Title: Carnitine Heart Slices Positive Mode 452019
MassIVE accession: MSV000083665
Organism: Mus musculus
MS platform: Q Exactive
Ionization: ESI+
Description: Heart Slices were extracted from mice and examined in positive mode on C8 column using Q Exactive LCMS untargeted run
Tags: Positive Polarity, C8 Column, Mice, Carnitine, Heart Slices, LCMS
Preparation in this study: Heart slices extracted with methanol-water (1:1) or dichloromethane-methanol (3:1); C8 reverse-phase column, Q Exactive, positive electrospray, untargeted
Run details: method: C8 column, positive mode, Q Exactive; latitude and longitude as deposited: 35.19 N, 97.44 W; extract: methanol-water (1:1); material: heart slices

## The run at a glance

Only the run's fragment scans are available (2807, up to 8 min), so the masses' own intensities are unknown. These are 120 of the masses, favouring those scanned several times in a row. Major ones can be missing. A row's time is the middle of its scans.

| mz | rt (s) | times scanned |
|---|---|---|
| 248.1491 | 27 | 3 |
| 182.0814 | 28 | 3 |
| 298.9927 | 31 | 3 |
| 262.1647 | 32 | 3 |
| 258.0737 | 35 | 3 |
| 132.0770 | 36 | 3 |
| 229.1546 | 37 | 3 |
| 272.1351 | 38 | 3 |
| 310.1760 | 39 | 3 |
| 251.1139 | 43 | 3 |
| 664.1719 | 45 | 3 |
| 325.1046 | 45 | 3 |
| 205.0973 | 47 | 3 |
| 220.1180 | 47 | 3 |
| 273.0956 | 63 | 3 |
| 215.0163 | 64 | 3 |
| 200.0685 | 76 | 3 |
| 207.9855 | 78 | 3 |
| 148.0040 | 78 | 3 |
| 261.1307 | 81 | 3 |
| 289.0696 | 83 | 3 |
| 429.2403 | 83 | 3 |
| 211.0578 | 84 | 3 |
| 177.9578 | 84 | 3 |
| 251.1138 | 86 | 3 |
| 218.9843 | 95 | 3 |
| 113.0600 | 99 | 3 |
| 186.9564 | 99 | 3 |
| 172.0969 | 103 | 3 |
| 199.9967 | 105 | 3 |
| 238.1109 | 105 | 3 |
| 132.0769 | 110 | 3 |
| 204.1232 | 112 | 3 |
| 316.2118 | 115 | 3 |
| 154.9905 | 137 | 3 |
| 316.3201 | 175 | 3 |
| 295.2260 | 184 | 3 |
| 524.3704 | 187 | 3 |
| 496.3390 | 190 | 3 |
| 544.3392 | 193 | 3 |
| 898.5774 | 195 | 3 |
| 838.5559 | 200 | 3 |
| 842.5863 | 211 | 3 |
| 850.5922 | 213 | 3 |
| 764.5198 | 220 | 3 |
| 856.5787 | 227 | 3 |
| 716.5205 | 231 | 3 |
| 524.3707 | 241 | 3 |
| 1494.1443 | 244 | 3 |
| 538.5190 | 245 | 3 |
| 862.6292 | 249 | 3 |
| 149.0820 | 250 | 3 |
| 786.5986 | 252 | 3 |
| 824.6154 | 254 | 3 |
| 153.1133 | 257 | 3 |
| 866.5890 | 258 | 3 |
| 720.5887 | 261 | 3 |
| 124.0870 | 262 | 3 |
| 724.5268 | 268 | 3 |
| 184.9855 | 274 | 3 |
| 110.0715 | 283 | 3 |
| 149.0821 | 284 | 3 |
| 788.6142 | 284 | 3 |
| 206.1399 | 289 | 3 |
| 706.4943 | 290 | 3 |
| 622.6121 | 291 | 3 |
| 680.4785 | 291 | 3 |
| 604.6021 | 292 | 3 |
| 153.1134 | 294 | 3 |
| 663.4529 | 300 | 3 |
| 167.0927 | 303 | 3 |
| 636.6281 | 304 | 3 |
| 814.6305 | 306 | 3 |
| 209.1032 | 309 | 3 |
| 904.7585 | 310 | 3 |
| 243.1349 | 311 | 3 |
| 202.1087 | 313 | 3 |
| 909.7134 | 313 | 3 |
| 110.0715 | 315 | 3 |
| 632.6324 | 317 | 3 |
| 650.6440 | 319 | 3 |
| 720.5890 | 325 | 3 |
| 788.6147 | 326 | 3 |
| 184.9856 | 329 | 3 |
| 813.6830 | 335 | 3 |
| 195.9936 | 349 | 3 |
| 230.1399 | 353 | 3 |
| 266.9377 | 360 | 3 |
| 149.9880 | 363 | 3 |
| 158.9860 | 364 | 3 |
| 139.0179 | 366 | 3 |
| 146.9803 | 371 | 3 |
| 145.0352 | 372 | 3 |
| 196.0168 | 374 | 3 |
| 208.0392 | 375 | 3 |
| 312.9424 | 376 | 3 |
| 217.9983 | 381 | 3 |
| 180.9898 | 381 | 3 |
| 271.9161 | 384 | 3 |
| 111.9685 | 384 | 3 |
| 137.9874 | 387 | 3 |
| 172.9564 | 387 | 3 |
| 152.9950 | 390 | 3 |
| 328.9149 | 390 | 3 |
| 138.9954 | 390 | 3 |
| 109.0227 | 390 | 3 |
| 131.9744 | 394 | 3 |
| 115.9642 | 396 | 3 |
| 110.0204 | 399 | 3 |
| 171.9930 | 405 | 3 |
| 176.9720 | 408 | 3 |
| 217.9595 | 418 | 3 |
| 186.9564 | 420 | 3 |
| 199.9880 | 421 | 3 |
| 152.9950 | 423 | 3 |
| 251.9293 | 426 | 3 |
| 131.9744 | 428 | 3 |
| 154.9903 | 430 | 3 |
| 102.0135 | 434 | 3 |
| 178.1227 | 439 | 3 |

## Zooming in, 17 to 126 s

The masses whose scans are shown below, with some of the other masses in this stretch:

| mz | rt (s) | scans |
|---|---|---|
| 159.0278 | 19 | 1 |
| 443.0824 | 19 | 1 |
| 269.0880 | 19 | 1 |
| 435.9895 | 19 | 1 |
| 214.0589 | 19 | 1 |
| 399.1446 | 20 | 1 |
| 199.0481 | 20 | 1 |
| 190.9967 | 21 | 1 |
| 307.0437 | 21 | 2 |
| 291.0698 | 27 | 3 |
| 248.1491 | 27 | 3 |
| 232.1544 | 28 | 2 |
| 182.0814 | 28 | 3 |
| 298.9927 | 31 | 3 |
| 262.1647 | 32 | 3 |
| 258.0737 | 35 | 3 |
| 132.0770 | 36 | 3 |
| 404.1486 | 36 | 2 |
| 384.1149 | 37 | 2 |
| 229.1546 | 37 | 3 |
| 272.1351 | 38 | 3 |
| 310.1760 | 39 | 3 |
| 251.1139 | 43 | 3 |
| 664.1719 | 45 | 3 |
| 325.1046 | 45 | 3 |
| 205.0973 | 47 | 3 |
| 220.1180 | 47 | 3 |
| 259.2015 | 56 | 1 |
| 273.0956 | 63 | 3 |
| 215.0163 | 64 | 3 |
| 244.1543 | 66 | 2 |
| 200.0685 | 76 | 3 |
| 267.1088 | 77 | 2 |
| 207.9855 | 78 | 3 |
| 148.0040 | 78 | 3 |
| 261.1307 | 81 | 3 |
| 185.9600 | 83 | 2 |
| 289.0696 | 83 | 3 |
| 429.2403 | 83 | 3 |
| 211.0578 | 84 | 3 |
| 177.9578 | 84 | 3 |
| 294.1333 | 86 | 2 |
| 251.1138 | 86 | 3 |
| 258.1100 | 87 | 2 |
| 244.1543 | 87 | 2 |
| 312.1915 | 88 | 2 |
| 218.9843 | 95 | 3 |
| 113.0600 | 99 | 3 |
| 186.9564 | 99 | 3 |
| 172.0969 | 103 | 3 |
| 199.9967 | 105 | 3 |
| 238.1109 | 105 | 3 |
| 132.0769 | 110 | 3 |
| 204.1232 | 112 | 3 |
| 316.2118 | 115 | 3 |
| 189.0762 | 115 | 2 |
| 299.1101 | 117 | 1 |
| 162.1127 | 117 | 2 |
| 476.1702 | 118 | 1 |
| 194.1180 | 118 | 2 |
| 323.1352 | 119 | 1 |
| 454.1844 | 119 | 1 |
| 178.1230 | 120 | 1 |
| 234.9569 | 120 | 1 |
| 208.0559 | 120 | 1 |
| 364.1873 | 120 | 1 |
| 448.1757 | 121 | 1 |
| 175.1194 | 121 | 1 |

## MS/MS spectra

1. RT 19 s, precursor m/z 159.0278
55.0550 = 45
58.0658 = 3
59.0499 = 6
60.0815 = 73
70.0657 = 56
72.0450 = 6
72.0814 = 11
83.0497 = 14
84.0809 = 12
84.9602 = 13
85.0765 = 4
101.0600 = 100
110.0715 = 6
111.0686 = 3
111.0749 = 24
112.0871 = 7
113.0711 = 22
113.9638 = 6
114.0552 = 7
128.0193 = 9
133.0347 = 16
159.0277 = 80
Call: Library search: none. Formula: undetermined. Low-mass fragments fit 83.0497 C5H7O+, 59.0499 C3H7O+, 55.0550 C4H7+.

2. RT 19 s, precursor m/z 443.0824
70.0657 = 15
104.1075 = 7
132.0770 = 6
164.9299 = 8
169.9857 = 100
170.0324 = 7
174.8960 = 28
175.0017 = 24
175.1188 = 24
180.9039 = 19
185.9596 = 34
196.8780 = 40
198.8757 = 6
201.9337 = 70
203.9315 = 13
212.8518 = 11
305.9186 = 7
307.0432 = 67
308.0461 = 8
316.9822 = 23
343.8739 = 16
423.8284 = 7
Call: Likely inorganic or metal-containing ion.

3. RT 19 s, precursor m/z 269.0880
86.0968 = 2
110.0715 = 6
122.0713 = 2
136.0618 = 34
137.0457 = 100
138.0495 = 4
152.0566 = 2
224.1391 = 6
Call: Likely Inosine, O=c1nc[nH]c2c1ncn2C1OC(CO)C(O)C1O (C10H12N4O5, [M+H]+). Likely class: Purine nucleosides.
Assigned peaks: 110.0715 C5H8N3+ | 136.0618 C4H10NO4+ | 137.0457 C5H5N4O+ (piece *n1cnc2c(=O)nc[nH]c21)
Candidates for C10H12N4O5 [M+H]+, with the chance of each: Inosine, O=c1nc[nH]c2c1ncn2C1OC(CO)C(O)C1O, p=0.89 | other, p=0.11

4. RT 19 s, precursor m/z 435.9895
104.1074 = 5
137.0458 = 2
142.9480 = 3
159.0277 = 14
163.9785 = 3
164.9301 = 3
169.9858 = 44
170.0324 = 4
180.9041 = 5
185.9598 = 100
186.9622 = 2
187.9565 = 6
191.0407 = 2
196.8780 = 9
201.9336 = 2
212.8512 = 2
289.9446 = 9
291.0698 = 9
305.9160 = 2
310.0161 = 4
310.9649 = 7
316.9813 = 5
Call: Likely inorganic or metal-containing ion.

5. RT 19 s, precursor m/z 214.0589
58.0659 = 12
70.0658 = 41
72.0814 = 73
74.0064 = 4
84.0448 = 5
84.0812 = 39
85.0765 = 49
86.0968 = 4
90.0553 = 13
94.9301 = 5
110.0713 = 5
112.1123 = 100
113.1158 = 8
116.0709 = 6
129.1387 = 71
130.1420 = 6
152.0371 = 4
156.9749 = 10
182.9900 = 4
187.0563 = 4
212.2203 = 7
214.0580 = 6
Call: Tentative composition C6H13KN3O3+. The call may need more than this one scan.
Assigned peaks: 58.0659 C3H8N+ | 70.0658 C4H8N+ | 72.0814 C4H10N+ | 84.0448 C4H6NO+ | 84.0812 C5H10N+ | 85.0765 C4H9N2+ | 90.0553 C3H8NO2+ | 110.0713 C5H8N3+ | 116.0709 C5H10NO2+ loss of CH3KN2O | 214.0580 C6H13KN3O3+ precursor
Candidates for C6H13N3O3 [M+K]+, with the chance of each: Citrulline, NC(=O)NCCCC(N)C(=O)O, p=0.53 | other, p=0.47

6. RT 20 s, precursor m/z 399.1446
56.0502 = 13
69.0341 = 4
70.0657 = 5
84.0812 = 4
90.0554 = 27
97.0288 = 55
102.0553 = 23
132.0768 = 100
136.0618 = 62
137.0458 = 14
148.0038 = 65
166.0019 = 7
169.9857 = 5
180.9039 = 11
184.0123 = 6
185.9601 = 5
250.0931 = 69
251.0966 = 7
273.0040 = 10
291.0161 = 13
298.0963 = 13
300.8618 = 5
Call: C15H23N6O5S+; most likely C15H23N6O5S as [M]+. No structure assigned. Likely class: 5'-deoxyribonucleosides.
Assigned peaks: 56.0502 C3H6N+ | 69.0341 C4H5O+ | 70.0657 C4H8N+ | 84.0812 C5H10N+ | 90.0554 C3H8NO2+ | 97.0288 C5H5O2+ | 102.0553 C4H8NO2+ | 132.0768 C4H10N3O2+ | 137.0458 C5H5N4O+ | 185.9601 C4N3O4S+ | 250.0931 C10H12N5O3+ | 273.0040 C6H5N6O5S+ | 298.0963 C11H16N5O3S+

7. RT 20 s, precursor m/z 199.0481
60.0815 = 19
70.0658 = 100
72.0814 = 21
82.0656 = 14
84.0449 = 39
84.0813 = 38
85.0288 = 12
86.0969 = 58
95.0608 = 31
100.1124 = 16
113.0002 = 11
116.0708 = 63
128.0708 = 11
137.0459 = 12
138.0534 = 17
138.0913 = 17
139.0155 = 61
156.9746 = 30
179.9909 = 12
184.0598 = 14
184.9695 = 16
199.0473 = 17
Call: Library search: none. Formula: undetermined. Low-mass fragments fit 116.0708 C5H10NO2+, 95.0608 C5H7N2+, 84.0449 C4H6NO+, 60.0815 C3H10N+. Often a marker: 84.0449 (glutamate or glutamine fragment); isomers are possible.

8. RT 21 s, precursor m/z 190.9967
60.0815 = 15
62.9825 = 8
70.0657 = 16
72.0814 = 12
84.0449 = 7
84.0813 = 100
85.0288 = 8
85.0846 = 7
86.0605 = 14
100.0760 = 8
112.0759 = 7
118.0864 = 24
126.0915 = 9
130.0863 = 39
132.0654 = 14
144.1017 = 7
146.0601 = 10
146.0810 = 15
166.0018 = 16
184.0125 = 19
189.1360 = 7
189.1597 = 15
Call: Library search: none. Formula: undetermined.

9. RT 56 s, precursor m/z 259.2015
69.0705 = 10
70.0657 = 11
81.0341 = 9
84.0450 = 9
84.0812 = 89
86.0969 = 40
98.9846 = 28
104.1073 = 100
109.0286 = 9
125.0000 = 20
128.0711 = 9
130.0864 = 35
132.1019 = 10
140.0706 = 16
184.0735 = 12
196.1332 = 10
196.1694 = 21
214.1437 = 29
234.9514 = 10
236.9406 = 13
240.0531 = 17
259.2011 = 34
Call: C13H27N2O3+; most likely C13H23NO3 as [M+NH4]+. No structure assigned.
Assigned peaks: 69.0705 C5H9+ | 70.0657 C4H8N+ | 81.0341 C5H5O+ | 84.0450 C4H6NO+ | 84.0812 C5H10N+ | 86.0969 C5H12N+ | 104.1073 C5H14NO+ | 109.0286 C6H5O2+ | 128.0711 C6H10NO2+ | 130.0864 C6H12NO2+ | 132.1019 C6H14NO2+ | 140.0706 C7H10NO2+ | 196.1332 C11H18NO2+ | 196.1694 C12H22NO+ loss of CH5NO2 | 214.1437 C11H20NO3+ loss of C2H7N | 259.2011 C13H27N2O3+ precursor

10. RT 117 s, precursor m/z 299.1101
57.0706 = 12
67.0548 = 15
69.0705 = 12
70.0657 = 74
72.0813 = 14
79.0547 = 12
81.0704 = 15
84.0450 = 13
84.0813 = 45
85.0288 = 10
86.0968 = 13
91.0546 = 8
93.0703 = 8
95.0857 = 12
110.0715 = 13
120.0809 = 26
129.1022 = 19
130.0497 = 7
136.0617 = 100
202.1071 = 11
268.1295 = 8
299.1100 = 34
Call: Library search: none. Formula: undetermined. Low-mass fragments fit 130.0497 C5H8NO3+, 120.0809 C8H10N+, 110.0715 C5H8N3+, 95.0857 C7H11+, 93.0703 C7H9+, 91.0546 C7H7+, 86.0968 C5H12N+, 85.0288 C4H5O2+, 84.0813 C5H10N+, 84.0450 C4H6NO+, 81.0704 C6H9+, 79.0547 C6H7+, 72.0813 C4H10N+, 70.0657 C4H8N+, 69.0705 C5H9+, 67.0548 C5H7+, 57.0706 C4H9+. Often a marker: 120.0809 (phenylalanine immonium), 84.0813 (lysine or pipecolate immonium), 70.0657 (proline immonium); isomers are possible.

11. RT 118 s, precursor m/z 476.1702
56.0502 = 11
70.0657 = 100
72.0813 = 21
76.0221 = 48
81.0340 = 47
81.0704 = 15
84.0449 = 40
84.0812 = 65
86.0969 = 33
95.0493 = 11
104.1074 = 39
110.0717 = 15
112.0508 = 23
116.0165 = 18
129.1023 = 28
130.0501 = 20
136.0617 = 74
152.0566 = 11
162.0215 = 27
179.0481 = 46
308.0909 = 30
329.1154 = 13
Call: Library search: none. Candidate ion formulas, none certain: C19H30N3O9S+ 0.08. Low-mass fragments fit 130.0501 C5H8NO3+, 112.0508 C4H6N3O+, 104.1074 C5H14NO+, 86.0969 C5H12N+, 84.0812 C5H10N+, 84.0449 C4H6NO+, 81.0704 C6H9+, 81.0340 C5H5O+, 72.0813 C4H10N+, 70.0657 C4H8N+, 56.0502 C3H6N+. Often a marker: 104.1074 (choline), 84.0812 (lysine or pipecolate immonium), 84.0449 (glutamate or glutamine fragment); isomers are possible.

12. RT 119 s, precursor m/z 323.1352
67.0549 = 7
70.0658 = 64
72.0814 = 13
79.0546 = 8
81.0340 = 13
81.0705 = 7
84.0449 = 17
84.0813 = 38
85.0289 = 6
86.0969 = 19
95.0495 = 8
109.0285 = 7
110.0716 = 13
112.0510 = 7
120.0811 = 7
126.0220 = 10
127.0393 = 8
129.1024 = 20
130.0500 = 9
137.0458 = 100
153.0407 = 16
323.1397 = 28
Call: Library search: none. Candidate ion formulas, none certain: C14H19N4O5+ 0.10. Low-mass fragments fit 130.0500 C5H8NO3+, 127.0393 C6H7O3+, 120.0811 C8H10N+, 95.0495 C6H7O+, 86.0969 C5H12N+, 85.0289 C4H5O2+, 84.0813 C5H10N+, 84.0449 C4H6NO+, 81.0705 C6H9+, 81.0340 C5H5O+, 79.0546 C6H7+, 72.0814 C4H10N+, 70.0658 C4H8N+, 67.0549 C5H7+. Often a marker: 86.0969 (leucine or isoleucine immonium), 84.0813 (lysine or pipecolate immonium), 84.0449 (glutamate or glutamine fragment); isomers are possible.

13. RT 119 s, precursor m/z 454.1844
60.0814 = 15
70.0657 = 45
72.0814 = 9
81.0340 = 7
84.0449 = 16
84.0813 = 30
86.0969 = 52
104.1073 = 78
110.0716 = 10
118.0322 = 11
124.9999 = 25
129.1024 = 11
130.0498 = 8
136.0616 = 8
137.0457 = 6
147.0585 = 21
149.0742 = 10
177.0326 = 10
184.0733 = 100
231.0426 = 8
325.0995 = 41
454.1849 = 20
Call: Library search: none. Formula: undetermined. Low-mass fragments fit 130.0498 C5H8NO3+, 110.0716 C5H8N3+, 104.1073 C5H14NO+, 86.0969 C5H12N+, 84.0813 C5H10N+, 84.0449 C4H6NO+, 81.0340 C5H5O+, 72.0814 C4H10N+, 70.0657 C4H8N+, 60.0814 C3H10N+. Often a marker: 104.1073 (choline), 84.0813 (lysine or pipecolate immonium), 84.0449 (glutamate or glutamine fragment); isomers are possible.

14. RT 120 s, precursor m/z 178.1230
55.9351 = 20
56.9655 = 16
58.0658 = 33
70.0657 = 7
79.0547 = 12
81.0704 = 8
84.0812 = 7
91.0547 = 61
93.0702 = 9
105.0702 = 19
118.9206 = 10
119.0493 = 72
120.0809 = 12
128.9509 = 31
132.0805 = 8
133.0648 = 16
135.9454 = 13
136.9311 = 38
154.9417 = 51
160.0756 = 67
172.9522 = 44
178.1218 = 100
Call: Tentative composition C11H16NO+.

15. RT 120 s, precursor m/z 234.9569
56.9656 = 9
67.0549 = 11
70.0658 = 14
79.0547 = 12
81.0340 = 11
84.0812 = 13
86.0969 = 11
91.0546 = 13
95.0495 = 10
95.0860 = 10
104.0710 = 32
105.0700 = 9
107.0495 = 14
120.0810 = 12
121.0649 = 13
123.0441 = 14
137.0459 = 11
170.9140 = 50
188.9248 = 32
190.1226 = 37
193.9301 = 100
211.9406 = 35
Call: Likely inorganic or metal-containing ion. This scan alone may not settle the call.

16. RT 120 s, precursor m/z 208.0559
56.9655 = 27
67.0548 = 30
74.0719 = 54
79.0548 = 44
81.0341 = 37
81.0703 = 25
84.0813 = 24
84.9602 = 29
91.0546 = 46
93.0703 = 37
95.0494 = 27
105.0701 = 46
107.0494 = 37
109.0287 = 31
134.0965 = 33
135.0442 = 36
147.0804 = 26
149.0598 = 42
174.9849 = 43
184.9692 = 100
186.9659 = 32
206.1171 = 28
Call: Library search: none. Formula: undetermined. Low-mass fragments fit 105.0701 C8H9+, 95.0494 C6H7O+, 93.0703 C7H9+, 91.0546 C7H7+, 81.0703 C6H9+, 81.0341 C5H5O+, 79.0548 C6H7+, 74.0719 C2H8N3+, 67.0548 C5H7+. Often a marker: 91.0546 (benzyl or tropylium); isomers are possible.

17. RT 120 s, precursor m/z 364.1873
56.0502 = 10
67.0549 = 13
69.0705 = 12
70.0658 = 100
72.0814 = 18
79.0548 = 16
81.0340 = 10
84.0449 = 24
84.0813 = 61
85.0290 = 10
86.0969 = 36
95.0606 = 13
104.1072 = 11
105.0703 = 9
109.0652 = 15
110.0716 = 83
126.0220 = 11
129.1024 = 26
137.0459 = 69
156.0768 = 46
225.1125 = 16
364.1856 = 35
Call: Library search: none. Formula: undetermined. Low-mass fragments fit 156.0768 C6H10N3O2+, 110.0716 C5H8N3+, 109.0652 C7H9O+, 105.0703 C8H9+, 104.1072 C5H14NO+, 95.0606 C5H7N2+, 86.0969 C5H12N+, 85.0290 C4H5O2+, 84.0813 C5H10N+, 84.0449 C4H6NO+, 81.0340 C5H5O+, 79.0548 C6H7+, 72.0814 C4H10N+, 70.0658 C4H8N+, 69.0705 C5H9+, 67.0549 C5H7+, 56.0502 C3H6N+. Often a marker: 110.0716 (histidine immonium), 84.0813 (lysine or pipecolate immonium), 84.0449 (glutamate or glutamine fragment); isomers are possible.

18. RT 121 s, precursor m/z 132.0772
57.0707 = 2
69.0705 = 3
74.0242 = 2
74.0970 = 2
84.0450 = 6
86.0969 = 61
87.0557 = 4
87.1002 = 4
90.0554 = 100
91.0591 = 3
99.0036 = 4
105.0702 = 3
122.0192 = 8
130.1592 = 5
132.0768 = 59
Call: Likely Creatine, CN(CC(=O)O)C(=N)N (C4H9N3O2, [M+H]+). Likely class: Carboxylic acids and derivatives.
Assigned peaks: 87.0557 C3H7N2O+ loss of CH3NO | 90.0554 C3H8NO2+ loss of CH2N2 | 132.0768 C4H10N3O2+ precursor
Candidates for C4H9N3O2 [M+H]+, with the chance of each: Creatine, CN(CC(=O)O)C(=N)N, p=0.80 | other, p=0.20

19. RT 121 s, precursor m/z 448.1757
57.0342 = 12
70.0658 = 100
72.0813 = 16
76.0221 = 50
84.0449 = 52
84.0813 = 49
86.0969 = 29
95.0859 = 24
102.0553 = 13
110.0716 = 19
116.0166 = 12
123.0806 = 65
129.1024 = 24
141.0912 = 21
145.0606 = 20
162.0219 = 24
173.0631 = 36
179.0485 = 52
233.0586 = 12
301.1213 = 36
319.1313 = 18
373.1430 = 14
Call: Tentative composition C18H30N3O8S+.
Assigned peaks: 57.0342 C3H5O+ | 70.0658 C4H8N+ | 72.0813 C4H10N+ | 76.0221 C2H6NS+ | 84.0449 C4H6NO+ | 84.0813 C5H10N+ | 86.0969 C5H12N+ | 95.0859 C7H11+ | 102.0553 C4H8NO2+ | 110.0716 C5H8N3+ | 116.0166 C4H6NOS+ | 123.0806 C8H11O+ | 129.1024 C6H13N2O+ | 141.0912 C8H13O2+ | 145.0606 C5H9N2O3+ | 162.0219 C5H8NO3S+ | 173.0631 C8H13O2S+ | 179.0485 C5H11N2O3S+ | 301.1213 C13H21N2O4S+ | 319.1313 C16H19N2O5+ | 373.1430 C16H25N2O6S+ loss of C2H5NO2

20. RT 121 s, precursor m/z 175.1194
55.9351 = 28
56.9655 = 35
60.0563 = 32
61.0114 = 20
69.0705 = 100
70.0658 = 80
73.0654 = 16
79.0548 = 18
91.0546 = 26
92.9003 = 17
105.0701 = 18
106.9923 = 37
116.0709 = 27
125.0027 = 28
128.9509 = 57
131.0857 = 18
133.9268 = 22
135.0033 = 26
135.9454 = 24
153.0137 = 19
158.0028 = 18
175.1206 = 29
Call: C6H15N4O2+; most likely C6H14N4O2 as [M+H]+. No structure assigned. Some main peaks are unassigned, so the spectrum may be mixed.

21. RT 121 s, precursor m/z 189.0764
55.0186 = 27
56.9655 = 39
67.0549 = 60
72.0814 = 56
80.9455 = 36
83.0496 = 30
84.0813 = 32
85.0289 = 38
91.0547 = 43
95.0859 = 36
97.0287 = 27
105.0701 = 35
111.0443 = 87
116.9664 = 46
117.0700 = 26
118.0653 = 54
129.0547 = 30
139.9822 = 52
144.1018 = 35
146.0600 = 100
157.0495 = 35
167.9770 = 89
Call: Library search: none. Formula: undetermined. Low-mass fragments fit 118.0653 C8H8N+, 97.0287 C5H5O2+, 85.0289 C4H5O2+, 84.0813 C5H10N+, 83.0496 C5H7O+, 67.0549 C5H7+, 55.0186 C3H3O+. Often a marker: 84.0813 (lysine or pipecolate immonium); isomers are possible.

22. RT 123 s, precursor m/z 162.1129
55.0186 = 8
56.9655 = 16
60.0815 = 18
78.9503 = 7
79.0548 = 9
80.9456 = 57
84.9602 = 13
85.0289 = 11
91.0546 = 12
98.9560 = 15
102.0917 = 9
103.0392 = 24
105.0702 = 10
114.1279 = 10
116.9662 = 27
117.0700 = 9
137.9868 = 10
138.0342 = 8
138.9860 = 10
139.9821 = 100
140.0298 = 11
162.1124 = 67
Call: Ion formula C7H16NO3+; adduct and structure open. Some main peaks are unassigned, so the spectrum may be mixed.

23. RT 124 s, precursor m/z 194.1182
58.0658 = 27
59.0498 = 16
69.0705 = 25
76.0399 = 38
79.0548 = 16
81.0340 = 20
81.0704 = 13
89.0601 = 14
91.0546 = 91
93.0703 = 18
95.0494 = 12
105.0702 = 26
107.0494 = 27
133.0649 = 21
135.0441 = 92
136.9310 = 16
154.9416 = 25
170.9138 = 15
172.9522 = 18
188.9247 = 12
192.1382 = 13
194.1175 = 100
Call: Tentative composition C11H16NO2+.
Assigned peaks: 58.0658 C3H8N+ | 59.0498 C3H7O+ | 69.0705 C5H9+ | 76.0399 C2H6NO2+ | 79.0548 C6H7+ | 81.0340 C5H5O+ | 81.0704 C6H9+ | 91.0546 C7H7+ | 93.0703 C7H9+ | 95.0494 C6H7O+ loss of C5H9NO | 105.0702 C8H9+ loss of C3H7NO2 | 107.0494 C7H7O+ loss of C4H9NO | 133.0649 C9H9O+ loss of C2H7NO | 135.0441 C8H7O2+ loss of C3H9N | 194.1175 C11H16NO2+ precursor
Candidates for C11H15NO2 [M+H]+, with the chance of each: 3,4-Methylenedioxy-N-methylamphetamine (MDMA), CNC(C)Cc1ccc2c(c1)OCO2, p=0.07 | 1,3-Benzodioxolylbutanamine, CCC(N)Cc1ccc2c(c1)OCO2, p=0.04 | other, p=0.89

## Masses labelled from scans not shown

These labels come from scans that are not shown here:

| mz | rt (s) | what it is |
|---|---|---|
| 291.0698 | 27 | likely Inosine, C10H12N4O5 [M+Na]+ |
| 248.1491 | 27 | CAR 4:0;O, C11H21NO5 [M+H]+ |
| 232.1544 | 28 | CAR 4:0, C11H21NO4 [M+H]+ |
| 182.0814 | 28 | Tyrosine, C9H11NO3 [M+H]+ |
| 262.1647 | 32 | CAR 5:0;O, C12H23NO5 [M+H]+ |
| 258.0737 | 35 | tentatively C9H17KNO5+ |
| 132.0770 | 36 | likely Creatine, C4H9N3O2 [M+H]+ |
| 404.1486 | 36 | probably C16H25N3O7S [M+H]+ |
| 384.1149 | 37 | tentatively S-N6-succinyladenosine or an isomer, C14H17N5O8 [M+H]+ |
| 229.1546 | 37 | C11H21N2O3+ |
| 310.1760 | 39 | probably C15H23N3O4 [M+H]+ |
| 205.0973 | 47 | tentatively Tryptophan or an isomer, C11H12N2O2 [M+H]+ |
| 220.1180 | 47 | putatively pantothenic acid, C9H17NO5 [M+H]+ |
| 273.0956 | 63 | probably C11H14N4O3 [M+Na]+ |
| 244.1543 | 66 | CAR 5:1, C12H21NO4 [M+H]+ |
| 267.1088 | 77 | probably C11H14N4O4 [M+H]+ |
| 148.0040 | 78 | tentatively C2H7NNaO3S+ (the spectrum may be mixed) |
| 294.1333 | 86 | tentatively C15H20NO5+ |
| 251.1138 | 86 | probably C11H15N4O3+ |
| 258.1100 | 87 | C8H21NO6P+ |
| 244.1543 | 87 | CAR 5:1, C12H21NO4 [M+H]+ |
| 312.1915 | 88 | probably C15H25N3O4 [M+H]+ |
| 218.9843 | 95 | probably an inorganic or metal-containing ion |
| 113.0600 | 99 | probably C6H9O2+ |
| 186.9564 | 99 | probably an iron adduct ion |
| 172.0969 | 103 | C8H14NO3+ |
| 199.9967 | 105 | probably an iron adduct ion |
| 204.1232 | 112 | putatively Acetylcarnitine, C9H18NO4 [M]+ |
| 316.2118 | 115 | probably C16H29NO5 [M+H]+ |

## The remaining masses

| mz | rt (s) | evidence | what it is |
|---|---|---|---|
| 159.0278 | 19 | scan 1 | unlabelled |
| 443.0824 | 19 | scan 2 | probably an inorganic or metal-containing ion |
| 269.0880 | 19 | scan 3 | likely Inosine, C10H12N4O5 [M+H]+ |
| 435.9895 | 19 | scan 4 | probably an inorganic or metal-containing ion |
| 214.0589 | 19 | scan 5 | tentatively C6H13KN3O3+ |
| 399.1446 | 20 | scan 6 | probably C15H23N6O5S [M]+ |
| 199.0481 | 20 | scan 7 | unlabelled |
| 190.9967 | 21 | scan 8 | unlabelled |
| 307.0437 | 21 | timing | probably [M+K]+ of the molecule that gives 269.0880 (likely Inosine) |
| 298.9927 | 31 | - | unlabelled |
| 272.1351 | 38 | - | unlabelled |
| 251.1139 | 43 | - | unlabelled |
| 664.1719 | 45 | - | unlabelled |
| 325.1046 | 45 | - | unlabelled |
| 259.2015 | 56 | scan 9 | probably C13H23NO3 [M+NH4]+ |
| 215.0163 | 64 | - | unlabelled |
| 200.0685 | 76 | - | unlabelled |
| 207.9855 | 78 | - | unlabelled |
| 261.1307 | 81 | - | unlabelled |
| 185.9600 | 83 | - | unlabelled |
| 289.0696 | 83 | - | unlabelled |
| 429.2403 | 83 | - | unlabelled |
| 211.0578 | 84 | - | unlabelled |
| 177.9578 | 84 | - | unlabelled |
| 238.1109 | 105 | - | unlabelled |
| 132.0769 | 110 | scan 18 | likely Creatine, C4H9N3O2 [M+H]+ |
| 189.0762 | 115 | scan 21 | unlabelled |
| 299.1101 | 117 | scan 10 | unlabelled |
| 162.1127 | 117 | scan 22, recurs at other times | probably C7H16NO3+ (the spectrum may be mixed) (perhaps background, or a peak's tail) |
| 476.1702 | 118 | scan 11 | unlabelled |
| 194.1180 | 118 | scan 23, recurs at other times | tentatively C11H16NO2+ (perhaps background, or a peak's tail) |
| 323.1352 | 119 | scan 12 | unlabelled |
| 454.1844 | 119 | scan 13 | unlabelled |
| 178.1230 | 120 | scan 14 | tentatively C11H16NO+ |
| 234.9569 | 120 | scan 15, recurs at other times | probably an inorganic or metal-containing ion (perhaps background, or a peak's tail) |
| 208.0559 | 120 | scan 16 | unlabelled |
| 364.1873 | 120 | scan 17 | unlabelled |
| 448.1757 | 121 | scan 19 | tentatively C18H30N3O8S+ |
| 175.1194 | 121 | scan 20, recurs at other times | probably C6H14N4O2 [M+H]+ (the spectrum may be mixed) (perhaps background, or a peak's tail) |

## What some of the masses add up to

- At 19 s, 2 masses probably come from one molecule, likely Inosine (C10H12N4O5): 269.0880 [M+H]+ and 307.0437 [M+K]+.